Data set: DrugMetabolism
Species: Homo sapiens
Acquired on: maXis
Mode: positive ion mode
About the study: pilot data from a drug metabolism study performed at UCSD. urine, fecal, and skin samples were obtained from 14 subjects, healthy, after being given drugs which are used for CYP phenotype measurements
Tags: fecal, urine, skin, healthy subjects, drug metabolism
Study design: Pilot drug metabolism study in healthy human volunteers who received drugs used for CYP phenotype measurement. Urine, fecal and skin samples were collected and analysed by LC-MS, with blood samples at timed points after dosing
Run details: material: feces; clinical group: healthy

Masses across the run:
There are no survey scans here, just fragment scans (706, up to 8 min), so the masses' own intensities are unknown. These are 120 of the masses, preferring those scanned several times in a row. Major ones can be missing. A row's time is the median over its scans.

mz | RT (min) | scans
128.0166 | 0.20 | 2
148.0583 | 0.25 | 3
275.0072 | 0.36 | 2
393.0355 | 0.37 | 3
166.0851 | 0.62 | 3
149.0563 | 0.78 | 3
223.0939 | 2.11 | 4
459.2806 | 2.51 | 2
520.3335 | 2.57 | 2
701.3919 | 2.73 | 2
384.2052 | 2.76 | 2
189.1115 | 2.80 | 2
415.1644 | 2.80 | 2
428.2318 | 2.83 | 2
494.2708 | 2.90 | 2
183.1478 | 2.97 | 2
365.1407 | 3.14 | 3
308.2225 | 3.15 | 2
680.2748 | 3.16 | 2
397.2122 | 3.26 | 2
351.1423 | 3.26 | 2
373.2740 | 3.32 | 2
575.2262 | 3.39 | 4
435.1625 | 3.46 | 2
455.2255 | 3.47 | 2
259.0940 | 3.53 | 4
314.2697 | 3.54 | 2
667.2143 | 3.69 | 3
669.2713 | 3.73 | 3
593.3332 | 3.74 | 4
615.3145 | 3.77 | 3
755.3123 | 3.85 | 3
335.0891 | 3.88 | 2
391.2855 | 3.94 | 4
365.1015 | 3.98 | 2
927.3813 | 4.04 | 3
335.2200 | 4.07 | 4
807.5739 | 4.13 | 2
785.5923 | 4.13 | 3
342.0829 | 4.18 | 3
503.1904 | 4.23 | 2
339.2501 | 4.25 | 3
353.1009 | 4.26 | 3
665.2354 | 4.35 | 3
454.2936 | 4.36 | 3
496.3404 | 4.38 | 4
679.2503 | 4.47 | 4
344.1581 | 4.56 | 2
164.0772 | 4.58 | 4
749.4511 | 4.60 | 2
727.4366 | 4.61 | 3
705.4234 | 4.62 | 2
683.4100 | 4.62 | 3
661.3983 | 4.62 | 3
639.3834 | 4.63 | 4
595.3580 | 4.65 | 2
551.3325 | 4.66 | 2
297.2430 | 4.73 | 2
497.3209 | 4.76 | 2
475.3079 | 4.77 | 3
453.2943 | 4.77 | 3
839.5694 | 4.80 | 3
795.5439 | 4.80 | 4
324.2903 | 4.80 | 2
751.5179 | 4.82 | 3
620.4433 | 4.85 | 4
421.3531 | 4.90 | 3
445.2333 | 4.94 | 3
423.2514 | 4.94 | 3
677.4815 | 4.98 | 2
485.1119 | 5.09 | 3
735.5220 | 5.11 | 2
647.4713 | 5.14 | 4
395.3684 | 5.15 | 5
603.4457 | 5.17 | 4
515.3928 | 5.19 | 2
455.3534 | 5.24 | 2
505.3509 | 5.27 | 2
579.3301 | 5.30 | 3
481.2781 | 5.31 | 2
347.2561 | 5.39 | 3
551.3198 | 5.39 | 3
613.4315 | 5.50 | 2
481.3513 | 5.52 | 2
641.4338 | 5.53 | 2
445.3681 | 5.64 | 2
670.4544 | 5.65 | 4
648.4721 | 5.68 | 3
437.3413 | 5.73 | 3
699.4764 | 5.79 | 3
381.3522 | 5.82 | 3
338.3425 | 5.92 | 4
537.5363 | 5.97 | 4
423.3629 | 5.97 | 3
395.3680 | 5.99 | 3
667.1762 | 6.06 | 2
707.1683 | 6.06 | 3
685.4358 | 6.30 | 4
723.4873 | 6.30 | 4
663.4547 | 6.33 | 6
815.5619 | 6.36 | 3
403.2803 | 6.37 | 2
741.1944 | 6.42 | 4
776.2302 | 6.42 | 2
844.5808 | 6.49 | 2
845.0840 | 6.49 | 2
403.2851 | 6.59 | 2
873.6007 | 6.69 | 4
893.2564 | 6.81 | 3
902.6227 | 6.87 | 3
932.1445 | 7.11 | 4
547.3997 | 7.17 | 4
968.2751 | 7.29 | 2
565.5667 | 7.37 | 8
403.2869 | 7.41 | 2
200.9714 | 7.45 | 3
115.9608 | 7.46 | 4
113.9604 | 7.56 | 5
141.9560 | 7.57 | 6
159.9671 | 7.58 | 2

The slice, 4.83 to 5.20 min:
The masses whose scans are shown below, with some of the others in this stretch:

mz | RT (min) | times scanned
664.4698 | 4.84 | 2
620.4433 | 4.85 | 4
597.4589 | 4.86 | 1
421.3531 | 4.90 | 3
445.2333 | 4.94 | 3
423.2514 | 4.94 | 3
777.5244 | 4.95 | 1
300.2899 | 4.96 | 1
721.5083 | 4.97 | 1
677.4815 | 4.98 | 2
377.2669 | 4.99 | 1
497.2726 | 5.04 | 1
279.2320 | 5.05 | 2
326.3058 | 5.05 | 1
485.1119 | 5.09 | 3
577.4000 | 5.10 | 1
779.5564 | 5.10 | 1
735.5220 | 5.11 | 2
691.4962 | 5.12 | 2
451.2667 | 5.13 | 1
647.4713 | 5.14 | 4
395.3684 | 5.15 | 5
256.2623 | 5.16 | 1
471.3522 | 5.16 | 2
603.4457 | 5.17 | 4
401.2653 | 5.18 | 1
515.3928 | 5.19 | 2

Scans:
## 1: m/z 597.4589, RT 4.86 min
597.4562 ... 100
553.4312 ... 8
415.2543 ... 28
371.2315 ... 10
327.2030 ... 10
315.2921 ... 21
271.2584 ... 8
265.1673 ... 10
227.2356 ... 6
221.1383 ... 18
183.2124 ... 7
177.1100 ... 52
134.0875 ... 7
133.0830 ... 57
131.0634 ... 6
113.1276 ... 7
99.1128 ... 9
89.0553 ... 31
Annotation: Likely formula C31H64O10 ([M+H]+, ion C31H65O10+).

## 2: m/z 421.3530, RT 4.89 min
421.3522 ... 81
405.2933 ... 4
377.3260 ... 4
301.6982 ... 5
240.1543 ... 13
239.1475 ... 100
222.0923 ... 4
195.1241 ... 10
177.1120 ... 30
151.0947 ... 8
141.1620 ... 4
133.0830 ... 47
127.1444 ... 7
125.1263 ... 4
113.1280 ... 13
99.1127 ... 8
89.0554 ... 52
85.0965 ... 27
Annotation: Ion formula C23H49O6+; adduct and structure open. A better scan would help confirm this.

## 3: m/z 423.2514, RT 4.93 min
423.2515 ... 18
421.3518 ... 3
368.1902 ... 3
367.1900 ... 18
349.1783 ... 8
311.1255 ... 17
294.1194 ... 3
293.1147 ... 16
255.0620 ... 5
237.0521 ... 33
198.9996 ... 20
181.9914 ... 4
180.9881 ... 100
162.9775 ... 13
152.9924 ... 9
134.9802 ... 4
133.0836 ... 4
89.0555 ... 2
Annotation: Likely dibutyl 2-dibutoxyphosphorylbutanedioate, CCCCOC(=O)CC(C(=O)OCCCC)P(=O)(OCCCC)OCCCC (C20H39O7P, [M+H]+).
Candidates for C20H39O7P [M+H]+, with the chance of each: dibutyl 2-dibutoxyphosphorylbutanedioate, CCCCOC(=O)CC(C(=O)OCCCC)P(=O)(OCCCC)OCCCC (76%) | not listed (24%)
Annotated peaks: 152.9924 C3H6O5P+ | 162.9775 C4H4O5P+ | 180.9881 C4H6O6P+ | 237.0521 C8H14O6P+ | 255.0620 C8H16O7P+ | 293.1147 C12H22O6P+ | 311.1255 C12H24O7P+ | 349.1783 C16H30O6P+ (C4H10O lost) | 367.1900 C16H32O7P+ (C4H8 lost) | 423.2515 precursor

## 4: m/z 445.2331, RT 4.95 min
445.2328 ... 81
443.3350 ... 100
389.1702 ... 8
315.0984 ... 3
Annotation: Comes out with scan 3, and the two masses fit one molecule, C20H39O7P, as [M+H]+ there and [M+Na]+ here. That would make the ion C20H39NaO7P+.

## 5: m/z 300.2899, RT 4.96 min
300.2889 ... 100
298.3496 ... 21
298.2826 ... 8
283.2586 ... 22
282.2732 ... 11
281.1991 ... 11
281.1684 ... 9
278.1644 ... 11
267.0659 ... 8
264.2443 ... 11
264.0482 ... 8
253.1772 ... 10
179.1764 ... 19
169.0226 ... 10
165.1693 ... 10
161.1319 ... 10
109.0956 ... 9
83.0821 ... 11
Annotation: Best ion formula, uncertain: C18H38NO2+.

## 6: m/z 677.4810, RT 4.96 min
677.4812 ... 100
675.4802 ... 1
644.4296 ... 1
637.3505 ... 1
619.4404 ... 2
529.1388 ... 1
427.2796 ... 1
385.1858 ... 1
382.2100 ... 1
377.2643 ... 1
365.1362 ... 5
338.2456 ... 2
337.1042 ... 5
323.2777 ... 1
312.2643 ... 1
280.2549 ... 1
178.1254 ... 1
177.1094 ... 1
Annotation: Ion formula C34H70NaO11+; adduct and structure open. This ion alone may not settle the call.

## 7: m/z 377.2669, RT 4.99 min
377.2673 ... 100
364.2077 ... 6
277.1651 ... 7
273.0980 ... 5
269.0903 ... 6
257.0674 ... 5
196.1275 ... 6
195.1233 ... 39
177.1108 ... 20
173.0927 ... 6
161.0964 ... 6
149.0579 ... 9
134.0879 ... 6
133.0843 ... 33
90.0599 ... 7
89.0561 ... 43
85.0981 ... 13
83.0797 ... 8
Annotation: Best ion formula, uncertain: C23H37O4+. The call may need more than this one scan.

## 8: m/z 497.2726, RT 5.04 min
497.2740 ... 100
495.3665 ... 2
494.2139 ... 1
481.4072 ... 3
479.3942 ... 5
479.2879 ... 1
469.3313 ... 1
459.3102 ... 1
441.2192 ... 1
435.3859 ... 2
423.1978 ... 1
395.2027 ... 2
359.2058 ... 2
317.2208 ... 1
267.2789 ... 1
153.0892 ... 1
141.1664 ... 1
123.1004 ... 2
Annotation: Ion formula C24H42NaO9+; adduct and structure open. This ion alone may not settle the call.

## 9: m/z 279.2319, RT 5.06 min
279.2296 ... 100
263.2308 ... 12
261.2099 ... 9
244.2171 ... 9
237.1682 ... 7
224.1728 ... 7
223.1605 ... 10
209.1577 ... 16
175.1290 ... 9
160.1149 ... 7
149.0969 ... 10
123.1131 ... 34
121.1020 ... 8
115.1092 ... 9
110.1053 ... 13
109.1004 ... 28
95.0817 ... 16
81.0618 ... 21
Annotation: Ion formula C18H31O2+; adduct and structure open. A better scan would help confirm this.

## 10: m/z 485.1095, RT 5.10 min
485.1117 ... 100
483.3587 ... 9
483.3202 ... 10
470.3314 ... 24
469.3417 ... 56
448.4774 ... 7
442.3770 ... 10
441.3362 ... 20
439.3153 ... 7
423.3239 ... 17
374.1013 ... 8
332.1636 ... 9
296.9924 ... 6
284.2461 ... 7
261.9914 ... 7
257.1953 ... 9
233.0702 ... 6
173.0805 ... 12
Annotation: Best ion formula, uncertain: C23H21F3N2NaO3S+. This ion alone may not settle the call.

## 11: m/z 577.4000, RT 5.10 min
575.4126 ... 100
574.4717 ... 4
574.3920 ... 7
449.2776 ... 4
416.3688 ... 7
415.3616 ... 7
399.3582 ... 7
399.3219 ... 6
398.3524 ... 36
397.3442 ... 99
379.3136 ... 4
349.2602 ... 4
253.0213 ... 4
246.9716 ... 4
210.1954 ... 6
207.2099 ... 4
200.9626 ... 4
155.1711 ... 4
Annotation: Best ion formula, uncertain: C34H54N2NaO4+. This ion alone may not settle the call.
Annotated peaks: 207.2099 C15H27+ | 379.3136 C22H44NaO3+ | 415.3616 C25H48N2NaO+ | 416.3688 C24H50NO4+

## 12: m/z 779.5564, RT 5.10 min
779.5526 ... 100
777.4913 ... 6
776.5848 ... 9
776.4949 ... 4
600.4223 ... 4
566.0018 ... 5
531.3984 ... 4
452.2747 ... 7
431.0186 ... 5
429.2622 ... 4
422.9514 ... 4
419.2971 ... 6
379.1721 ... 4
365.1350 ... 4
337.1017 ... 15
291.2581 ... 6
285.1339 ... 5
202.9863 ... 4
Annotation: Best ion formula, uncertain: C39H80NaO13+. This ion alone may not settle the call.

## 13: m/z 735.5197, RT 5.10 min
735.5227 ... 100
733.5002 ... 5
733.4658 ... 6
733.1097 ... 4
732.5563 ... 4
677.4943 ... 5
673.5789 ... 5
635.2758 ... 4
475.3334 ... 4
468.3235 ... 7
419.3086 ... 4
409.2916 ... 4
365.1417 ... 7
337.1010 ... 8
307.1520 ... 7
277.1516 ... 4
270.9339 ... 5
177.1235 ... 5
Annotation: Best ion formula, uncertain: C37H76NaO12+. This ion alone may not settle the call.

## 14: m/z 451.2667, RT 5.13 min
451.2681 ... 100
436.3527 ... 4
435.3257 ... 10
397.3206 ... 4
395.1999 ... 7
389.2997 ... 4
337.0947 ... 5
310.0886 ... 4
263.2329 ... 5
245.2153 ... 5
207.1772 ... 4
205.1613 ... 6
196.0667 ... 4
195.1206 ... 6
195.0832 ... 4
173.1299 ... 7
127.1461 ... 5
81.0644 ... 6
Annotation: Best ion formula, uncertain: C23H40NaO7+. This ion alone may not settle the call.

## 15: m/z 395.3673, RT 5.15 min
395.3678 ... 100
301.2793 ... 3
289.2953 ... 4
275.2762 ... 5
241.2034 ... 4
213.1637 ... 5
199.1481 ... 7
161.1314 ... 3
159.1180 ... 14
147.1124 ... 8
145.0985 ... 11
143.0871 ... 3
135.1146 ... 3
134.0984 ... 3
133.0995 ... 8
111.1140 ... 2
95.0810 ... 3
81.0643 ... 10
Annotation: Best ion formula, uncertain: C29H47+.

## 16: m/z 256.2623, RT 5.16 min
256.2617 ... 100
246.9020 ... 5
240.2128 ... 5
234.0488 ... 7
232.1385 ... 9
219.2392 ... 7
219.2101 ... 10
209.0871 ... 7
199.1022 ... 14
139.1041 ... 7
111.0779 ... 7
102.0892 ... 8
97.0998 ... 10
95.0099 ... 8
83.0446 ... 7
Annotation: Best ion formula, uncertain: C16H34NO+. A better scan would help confirm this.

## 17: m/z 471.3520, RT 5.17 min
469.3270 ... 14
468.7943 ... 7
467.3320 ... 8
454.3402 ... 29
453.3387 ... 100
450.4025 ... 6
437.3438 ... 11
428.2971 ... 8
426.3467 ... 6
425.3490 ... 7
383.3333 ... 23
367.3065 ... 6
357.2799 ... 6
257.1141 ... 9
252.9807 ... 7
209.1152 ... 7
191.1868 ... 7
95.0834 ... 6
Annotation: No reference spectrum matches. Candidate ion formulas, none certain: C24H47N4O5+, score 0.26. Precursor loses H2O to 453.3387.

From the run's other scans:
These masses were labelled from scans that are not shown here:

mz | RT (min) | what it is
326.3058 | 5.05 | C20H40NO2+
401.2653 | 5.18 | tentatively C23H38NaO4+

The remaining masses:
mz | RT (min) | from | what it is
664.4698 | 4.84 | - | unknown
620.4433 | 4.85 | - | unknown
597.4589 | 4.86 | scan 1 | probably C31H64O10 [M+H]+
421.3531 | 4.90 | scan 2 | probably C23H49O6+
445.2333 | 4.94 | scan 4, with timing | probably [M+Na]+ of the molecule that gives 423.2514 (likely dibutyl 2-dibutoxyphosphorylbutanedioate), usually a lab contaminant
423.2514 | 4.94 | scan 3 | likely dibutyl 2-dibutoxyphosphorylbutanedioate, C20H39O7P [M+H]+, usually a lab contaminant
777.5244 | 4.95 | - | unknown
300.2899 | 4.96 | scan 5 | tentatively C18H38NO2+
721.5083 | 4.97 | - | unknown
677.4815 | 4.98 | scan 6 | probably C34H70NaO11+
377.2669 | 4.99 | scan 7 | tentatively C23H37O4+
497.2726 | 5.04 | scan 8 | probably C24H42NaO9+
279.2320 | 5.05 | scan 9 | probably C18H31O2+
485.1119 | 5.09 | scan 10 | tentatively C23H21F3N2NaO3S+
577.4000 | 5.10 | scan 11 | tentatively C34H54N2NaO4+
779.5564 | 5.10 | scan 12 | tentatively C39H80NaO13+
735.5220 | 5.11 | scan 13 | tentatively C37H76NaO12+
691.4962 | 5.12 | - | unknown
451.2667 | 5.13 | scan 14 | tentatively C23H40NaO7+
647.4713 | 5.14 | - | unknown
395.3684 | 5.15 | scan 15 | tentatively C29H47+
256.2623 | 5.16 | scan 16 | tentatively C16H34NO+
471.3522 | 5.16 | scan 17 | unknown
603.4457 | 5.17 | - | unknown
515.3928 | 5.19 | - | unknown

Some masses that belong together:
- At 4.94 min, 2 masses probably come from one molecule, likely dibutyl 2-dibutoxyphosphorylbutanedioate (C20H39O7P), usually a lab contaminant: 423.2514 [M+H]+ and 445.2333 [M+Na]+.